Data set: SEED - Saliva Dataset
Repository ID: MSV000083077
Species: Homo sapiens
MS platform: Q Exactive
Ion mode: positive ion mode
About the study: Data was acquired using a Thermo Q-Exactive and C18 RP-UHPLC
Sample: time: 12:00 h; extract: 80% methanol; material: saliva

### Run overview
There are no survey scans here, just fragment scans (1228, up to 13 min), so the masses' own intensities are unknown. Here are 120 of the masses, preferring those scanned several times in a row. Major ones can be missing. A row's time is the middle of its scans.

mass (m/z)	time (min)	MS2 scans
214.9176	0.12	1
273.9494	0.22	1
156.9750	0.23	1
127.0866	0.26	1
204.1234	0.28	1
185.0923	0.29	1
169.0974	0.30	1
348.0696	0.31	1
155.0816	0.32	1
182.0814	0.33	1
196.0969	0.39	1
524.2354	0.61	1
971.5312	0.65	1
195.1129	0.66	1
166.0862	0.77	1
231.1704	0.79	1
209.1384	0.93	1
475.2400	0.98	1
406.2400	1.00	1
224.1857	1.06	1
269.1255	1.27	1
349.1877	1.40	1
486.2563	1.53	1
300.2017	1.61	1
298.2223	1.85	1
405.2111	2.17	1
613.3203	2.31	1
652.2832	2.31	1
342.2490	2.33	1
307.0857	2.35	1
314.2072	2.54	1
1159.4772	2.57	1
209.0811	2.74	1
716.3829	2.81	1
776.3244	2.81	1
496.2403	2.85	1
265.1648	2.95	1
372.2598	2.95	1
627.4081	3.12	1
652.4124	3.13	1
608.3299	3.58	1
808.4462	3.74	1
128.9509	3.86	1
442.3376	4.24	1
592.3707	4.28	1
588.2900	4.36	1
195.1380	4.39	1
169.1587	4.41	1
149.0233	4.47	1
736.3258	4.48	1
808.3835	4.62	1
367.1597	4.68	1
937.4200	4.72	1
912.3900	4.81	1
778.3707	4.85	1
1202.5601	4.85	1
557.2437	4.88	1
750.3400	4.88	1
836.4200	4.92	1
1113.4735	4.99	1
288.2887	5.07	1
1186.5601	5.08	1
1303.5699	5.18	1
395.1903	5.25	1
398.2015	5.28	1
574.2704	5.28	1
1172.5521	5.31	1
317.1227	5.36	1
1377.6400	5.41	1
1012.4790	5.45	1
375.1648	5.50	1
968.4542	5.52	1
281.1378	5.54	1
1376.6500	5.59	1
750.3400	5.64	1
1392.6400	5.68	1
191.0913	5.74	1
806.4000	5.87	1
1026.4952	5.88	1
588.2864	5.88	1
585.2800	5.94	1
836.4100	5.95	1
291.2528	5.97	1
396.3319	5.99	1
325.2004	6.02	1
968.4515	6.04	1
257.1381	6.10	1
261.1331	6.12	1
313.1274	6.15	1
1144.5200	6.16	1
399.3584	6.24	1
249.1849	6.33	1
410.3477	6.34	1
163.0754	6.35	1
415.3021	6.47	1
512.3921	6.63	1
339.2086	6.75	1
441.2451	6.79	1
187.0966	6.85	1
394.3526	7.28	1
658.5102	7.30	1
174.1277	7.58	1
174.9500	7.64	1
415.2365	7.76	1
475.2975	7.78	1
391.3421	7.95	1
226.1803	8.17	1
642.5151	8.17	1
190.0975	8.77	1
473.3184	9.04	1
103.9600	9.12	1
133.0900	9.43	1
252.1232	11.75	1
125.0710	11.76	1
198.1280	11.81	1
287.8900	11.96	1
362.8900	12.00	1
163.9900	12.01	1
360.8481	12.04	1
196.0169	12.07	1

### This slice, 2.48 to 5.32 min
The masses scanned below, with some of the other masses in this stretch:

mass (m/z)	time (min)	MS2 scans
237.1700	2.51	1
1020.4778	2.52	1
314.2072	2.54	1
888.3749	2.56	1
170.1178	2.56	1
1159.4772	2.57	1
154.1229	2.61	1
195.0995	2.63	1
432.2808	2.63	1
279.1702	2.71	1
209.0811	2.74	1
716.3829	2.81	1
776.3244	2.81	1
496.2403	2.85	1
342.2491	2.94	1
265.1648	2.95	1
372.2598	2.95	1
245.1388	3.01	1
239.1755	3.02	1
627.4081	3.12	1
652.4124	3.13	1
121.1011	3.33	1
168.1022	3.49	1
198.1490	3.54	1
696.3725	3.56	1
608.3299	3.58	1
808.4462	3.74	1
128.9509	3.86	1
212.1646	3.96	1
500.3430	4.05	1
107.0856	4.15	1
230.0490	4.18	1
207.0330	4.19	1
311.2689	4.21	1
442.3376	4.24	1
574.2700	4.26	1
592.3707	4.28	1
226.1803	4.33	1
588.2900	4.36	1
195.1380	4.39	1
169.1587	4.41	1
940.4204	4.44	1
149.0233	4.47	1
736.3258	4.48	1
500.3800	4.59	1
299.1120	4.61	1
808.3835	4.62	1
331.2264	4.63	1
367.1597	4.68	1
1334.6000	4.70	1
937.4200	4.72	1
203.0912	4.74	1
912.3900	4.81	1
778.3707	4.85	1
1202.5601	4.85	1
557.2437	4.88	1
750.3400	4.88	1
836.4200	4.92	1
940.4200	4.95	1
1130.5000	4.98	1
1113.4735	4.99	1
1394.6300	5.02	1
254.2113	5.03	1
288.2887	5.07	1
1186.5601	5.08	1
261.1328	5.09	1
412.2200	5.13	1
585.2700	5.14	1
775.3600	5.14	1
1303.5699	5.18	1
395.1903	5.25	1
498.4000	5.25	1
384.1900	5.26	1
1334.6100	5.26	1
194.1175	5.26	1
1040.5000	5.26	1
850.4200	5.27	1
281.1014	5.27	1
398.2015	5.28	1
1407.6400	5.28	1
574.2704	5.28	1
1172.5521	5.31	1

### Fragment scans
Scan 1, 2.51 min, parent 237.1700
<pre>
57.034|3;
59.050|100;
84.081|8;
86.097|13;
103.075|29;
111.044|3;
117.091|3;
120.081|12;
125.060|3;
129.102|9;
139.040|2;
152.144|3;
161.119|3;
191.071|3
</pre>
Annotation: By mass alone: 129.102 C6H13N2O+, 120.081 C8H10N+, 103.075 C5H11O2+, 86.097 C5H12N+, 59.050 C3H7O+.

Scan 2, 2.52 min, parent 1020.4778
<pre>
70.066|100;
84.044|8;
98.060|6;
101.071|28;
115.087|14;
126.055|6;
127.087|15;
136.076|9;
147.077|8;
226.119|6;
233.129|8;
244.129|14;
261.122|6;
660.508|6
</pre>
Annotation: Best ion formula, uncertain: C48H66N11O14+.

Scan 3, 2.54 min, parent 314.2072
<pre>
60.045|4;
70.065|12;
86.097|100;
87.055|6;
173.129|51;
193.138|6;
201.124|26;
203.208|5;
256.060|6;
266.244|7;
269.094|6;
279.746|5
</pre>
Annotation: Best ion formula, uncertain: C15H28N3O4+.

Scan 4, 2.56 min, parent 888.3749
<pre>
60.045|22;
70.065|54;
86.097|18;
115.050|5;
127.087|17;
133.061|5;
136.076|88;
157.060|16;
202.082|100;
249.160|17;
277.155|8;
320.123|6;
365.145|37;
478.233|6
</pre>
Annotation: C39H54N9O15+; most likely C39H53N9O15 as [M+H]+. No structure assigned.

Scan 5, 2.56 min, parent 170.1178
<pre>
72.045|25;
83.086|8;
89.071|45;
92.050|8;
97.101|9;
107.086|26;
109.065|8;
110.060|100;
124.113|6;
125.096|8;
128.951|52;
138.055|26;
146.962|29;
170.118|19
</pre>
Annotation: Best ion formula, uncertain: C9H16NO2+.

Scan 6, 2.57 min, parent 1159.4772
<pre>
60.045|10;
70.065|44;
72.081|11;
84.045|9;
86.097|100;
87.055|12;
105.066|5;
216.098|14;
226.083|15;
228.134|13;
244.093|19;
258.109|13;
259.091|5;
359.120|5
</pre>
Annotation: By mass alone: 87.055 C3H7N2O+, 86.097 C5H12N+, 72.081 C4H10N+, 70.065 C4H8N+, 60.045 C2H6NO+. Often a marker: 86.097 (leucine or isoleucine immonium), 70.065 (proline immonium); isomers are possible.

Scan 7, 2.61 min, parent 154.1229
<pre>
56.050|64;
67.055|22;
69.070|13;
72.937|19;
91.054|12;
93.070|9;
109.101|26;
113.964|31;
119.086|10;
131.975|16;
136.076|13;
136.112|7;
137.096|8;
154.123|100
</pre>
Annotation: Ion formula C9H16NO+; adduct and structure open.

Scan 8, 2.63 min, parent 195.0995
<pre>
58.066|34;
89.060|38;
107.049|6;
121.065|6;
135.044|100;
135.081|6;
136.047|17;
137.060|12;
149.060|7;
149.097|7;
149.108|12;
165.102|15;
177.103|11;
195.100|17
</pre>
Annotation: Best ion formula, uncertain: C9H16NaO3+. This ion alone may not settle the call.

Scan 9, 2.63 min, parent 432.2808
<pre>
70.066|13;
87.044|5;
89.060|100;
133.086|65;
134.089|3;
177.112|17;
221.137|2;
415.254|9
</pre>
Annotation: Fragments: 133.086 C6H13O3+, 89.060 C4H9O2+. [M+NH4]+ of C18H38O10, probably Nonaethylene glycol, OCCOCCOCCOCCOCCOCCOCCOCCOCCO. Class: Organooxygen compounds.
Ranked candidates for C18H38O10 [M+NH4]+: Nonaethylene glycol, OCCOCCOCCOCCOCCOCCOCCOCCOCCO, p=0.88; something else, p=0.12

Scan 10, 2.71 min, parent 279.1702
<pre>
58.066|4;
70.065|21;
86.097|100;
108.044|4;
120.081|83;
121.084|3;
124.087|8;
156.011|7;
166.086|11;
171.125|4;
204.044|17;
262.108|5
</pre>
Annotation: Characteristic ions: 120.081 phenylalanine immonium, 86.097 leucine/isoleucine immonium. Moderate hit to H-Leu-Phe-OH, CC(C)CC(N)C(=O)NC(Cc1ccccc1)C(=O)O; C15H22N2O3 as [M+H]+. The formula is firmer than the structure. Belongs to Organic acids and derivatives > Carboxylic acids and derivatives.

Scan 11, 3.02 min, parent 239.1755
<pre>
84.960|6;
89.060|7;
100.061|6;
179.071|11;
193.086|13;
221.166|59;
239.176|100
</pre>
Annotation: Ion formula C13H23N2O2+; adduct and structure open.

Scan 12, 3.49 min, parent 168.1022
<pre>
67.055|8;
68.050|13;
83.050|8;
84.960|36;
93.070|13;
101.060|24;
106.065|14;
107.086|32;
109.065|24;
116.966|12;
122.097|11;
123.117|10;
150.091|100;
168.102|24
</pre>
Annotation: Losses from the precursor: H2O to 150.091, CH2O2 to 122.097, C2H5NO2 to 93.070. [M+H]+ of C9H13NO2; best candidate, uncertain: 5-pyrrol-1-ylpentanoic acid, O=C(O)CCCCn1cccc1.
Ranked candidates for C9H13NO2 [M+H]+: 5-pyrrol-1-ylpentanoic acid, O=C(O)CCCCn1cccc1, p=0.65; 3-pyrrol-1-ylpentanoic acid, CCC(CC(=O)O)n1cccc1, p=0.04; 3-methyl-4-(1H-pyrrol-2-yl)butanoic acid, CC(CC(=O)O)Cc1ccc[nH]1, p=0.04; 3-methyl-4-(1H-pyrrol-3-yl)butanoic acid, CC(CC(=O)O)Cc1cc[nH]c1, p=0.03; something else, p=0.24

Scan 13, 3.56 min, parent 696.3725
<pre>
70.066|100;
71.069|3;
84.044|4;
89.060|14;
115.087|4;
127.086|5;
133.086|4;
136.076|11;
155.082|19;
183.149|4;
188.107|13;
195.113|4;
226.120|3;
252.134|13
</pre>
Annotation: Peaks explained: 155.082 C7H11N2O2+, 70.066 C4H8N+. Ion formula C35H50N7O8+; adduct and structure open. Class: Carboxylic acids and derivatives.

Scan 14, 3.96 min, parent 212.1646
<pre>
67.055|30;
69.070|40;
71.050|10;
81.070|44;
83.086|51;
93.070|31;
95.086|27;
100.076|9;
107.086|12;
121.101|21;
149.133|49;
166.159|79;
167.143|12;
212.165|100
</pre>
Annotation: Ion formula C12H22NO2+; adduct and structure open.

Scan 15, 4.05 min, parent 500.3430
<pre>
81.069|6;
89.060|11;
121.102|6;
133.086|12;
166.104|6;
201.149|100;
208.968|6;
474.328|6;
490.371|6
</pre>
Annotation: C23H50NO10+; most likely C23H46O10 as [M+NH4]+. No structure assigned.
Ranked candidates for C23H46O10 [M+NH4]+: O=C(CCCCCCCCO)OCCOCCOCCOCCOCCOCCOCCO (in silico), p=0.19; something else, p=0.81

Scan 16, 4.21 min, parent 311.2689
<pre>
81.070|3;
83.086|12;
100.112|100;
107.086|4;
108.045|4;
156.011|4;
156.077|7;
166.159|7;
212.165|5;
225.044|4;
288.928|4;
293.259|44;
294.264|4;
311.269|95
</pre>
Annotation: Ion formula C18H35N2O2+; adduct and structure open.

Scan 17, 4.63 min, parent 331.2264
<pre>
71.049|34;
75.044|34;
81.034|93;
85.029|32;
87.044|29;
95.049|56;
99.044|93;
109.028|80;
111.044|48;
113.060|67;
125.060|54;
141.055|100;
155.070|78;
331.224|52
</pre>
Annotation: By mass alone: 155.070 C8H11O3+, 141.055 C7H9O3+, 109.028 C6H5O2+, 99.044 C5H7O2+, 81.034 C5H5O+. Ranked ion formulas (unconfirmed): C21H31O3+ 0.86.

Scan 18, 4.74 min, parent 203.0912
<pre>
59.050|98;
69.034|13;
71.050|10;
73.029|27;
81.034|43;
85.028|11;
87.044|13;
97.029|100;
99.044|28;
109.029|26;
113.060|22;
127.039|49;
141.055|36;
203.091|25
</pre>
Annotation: Ion formula C9H15O5+; adduct and structure open.

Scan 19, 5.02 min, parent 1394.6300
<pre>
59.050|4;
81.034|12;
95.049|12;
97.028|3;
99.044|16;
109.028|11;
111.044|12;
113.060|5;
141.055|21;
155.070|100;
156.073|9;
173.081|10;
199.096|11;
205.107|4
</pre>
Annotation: By mass alone: 155.070 C8H11O3+, 141.055 C7H9O3+, 99.044 C5H7O2+, 95.049 C6H7O+, 81.034 C5H5O+.

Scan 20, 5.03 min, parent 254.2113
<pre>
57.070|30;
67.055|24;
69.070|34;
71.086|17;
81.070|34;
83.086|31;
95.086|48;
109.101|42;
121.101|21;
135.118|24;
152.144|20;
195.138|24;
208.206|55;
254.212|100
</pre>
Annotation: Fragments: 208.206 C14H26N+, 109.101 C8H13+, 95.086 C7H11+. Ion formula C15H28NO2+; adduct and structure open.

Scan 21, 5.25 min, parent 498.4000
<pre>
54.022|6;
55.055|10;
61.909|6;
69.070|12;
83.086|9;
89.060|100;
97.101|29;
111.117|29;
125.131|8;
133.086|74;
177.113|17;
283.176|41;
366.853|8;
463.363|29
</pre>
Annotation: C25H56NO8+; most likely C25H52O8 as [M+NH4]+. No structure assigned.
Ranked candidates for C25H52O8 [M+NH4]+: CCCCCCCCCCCC(O)COCCOCCOCCOCCOCCOCCO (in silico), p=0.08; CCCCCCCCCCC(O)CCOCCOCCOCCOCCOCCOCCO (in silico), p=0.05; something else, p=0.87

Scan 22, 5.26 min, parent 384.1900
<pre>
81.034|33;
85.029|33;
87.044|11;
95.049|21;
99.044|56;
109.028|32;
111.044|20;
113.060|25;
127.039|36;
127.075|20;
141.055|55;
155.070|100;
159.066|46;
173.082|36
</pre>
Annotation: By mass alone: 159.066 C7H11O4+, 155.070 C8H11O3+, 141.055 C7H9O3+, 127.039 C6H7O3+, 99.044 C5H7O2+.

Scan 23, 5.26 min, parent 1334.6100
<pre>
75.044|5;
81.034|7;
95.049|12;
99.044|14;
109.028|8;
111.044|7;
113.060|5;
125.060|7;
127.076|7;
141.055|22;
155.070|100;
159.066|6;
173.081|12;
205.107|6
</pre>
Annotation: By mass alone: 155.070 C8H11O3+, 141.055 C7H9O3+, 109.028 C6H5O2+, 99.044 C5H7O2+, 95.049 C6H7O+.

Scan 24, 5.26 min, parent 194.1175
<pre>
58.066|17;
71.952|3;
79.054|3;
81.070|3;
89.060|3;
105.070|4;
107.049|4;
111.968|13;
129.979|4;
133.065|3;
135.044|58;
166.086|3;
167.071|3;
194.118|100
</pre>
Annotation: Losses from the precursor: C3H9N to 135.044. [M]+ of C11H16NO2; best candidate, uncertain: (4-carboxyphenyl)methyl-trimethylazanium, C[N+](C)(C)Cc1ccc(C(=O)O)cc1.
Ranked candidates for C11H16NO2 [M]+: (4-carboxyphenyl)methyl-trimethylazanium, C[N+](C)(C)Cc1ccc(C(=O)O)cc1, p=0.54; (3-carboxyphenyl)methyl-trimethylazanium, C[N+](C)(C)Cc1cccc(C(=O)O)c1, p=0.06; something else, p=0.40

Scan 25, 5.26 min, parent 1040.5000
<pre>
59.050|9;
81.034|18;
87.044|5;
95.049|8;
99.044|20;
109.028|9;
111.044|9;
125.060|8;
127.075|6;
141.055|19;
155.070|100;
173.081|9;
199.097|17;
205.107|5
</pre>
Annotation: By mass alone: 155.070 C8H11O3+, 141.055 C7H9O3+, 99.044 C5H7O2+, 81.034 C5H5O+, 59.050 C3H7O+.

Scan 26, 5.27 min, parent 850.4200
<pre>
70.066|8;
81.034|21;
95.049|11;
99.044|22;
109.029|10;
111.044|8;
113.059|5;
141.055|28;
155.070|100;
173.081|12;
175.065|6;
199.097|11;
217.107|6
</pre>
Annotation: By mass alone: 173.081 C8H13O4+, 155.070 C8H11O3+, 141.055 C7H9O3+, 99.044 C5H7O2+, 81.034 C5H5O+.

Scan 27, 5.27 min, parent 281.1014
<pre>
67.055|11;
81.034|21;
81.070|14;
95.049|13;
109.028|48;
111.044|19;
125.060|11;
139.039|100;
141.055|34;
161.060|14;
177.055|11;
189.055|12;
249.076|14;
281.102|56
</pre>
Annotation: Losses from the precursor: CH4O to 249.076. Fragment formulas: 141.055 C7H9O3+, 139.039 C7H7O3+, 109.028 C6H5O2+. Best ion formula, uncertain: C14H17O6+.

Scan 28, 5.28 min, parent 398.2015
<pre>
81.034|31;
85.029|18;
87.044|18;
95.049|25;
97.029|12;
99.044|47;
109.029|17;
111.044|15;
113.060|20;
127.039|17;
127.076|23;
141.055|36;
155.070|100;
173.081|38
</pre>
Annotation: C16H32NO10+; most likely C16H28O10 as [M+NH4]+. No structure assigned.

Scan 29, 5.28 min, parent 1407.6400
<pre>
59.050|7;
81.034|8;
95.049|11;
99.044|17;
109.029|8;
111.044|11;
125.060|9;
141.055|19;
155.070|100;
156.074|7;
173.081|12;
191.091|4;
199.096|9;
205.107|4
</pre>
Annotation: By mass alone: 173.081 C8H13O4+, 155.070 C8H11O3+, 141.055 C7H9O3+, 99.044 C5H7O2+, 95.049 C6H7O+.

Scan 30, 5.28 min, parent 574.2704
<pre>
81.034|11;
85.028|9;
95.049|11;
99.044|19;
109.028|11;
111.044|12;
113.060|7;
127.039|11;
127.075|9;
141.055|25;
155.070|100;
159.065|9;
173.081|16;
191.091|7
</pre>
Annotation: C23H44NO15+; most likely C23H40O15 as [M+NH4]+. No structure assigned.

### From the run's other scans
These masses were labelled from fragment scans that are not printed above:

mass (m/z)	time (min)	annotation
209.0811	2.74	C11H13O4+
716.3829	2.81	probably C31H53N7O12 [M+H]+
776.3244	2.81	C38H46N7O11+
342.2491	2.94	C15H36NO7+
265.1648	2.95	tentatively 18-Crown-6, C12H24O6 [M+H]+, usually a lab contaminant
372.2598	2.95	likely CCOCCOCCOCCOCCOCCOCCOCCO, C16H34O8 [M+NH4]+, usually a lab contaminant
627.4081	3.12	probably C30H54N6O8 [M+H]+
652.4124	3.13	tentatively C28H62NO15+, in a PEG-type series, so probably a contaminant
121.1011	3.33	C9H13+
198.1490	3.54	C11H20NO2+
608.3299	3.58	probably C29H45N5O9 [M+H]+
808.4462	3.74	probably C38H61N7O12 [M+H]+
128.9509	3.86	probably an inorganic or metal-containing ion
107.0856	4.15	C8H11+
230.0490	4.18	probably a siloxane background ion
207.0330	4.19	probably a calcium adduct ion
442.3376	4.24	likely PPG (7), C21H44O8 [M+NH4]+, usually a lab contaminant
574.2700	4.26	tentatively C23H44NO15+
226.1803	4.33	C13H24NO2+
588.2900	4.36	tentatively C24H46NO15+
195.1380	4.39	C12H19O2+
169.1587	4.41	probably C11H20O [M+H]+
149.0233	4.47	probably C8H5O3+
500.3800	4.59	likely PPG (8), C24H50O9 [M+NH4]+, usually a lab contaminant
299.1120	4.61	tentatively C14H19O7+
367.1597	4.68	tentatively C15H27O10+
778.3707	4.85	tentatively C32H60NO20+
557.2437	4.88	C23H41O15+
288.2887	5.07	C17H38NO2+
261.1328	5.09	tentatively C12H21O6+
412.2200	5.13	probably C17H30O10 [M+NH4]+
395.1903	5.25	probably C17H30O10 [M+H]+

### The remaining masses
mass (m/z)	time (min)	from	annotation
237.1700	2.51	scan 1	unassigned
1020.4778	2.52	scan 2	tentatively C48H66N11O14+
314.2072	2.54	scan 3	tentatively C15H28N3O4+
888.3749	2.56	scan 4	probably C39H53N9O15 [M+H]+
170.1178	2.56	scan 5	tentatively C9H16NO2+
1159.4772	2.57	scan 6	unassigned
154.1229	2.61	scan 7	C9H16NO+
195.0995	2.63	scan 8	tentatively C9H16NaO3+
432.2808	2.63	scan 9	likely Nonaethylene glycol, C18H38O10 [M+NH4]+, usually a lab contaminant
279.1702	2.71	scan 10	tentatively H-Leu-Phe-OH or an isomer, C15H22N2O3 [M+H]+
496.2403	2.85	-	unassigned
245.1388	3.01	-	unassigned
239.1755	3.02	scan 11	C13H23N2O2+
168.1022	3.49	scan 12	tentatively 5-pyrrol-1-ylpentanoic acid, C9H13NO2 [M+H]+
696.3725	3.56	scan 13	C35H50N7O8+
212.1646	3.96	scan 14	C12H22NO2+
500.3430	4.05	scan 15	probably C23H46O10 [M+NH4]+
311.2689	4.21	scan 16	C18H35N2O2+
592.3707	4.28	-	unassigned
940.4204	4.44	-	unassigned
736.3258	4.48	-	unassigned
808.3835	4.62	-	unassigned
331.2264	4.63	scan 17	unassigned
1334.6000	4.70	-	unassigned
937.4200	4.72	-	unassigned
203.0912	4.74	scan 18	C9H15O5+
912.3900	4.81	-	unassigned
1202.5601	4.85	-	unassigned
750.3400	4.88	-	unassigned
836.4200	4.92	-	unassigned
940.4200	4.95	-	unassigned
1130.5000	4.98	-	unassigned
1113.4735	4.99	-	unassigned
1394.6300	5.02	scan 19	unassigned
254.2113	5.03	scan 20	C15H28NO2+
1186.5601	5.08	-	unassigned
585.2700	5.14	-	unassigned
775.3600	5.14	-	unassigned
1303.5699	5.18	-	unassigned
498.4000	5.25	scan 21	probably C25H52O8 [M+NH4]+
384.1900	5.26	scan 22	unassigned
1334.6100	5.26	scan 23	unassigned
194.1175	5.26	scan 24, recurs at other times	tentatively (4-carboxyphenyl)methyl-trimethylazanium, C11H16NO2 [M]+, usually a lab contaminant (perhaps background, or a peak's tail)
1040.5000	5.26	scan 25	unassigned
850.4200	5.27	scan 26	unassigned
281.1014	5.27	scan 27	tentatively C14H17O6+
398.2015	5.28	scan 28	probably C16H28O10 [M+NH4]+
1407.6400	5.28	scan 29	unassigned
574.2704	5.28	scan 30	probably C23H40O15 [M+NH4]+
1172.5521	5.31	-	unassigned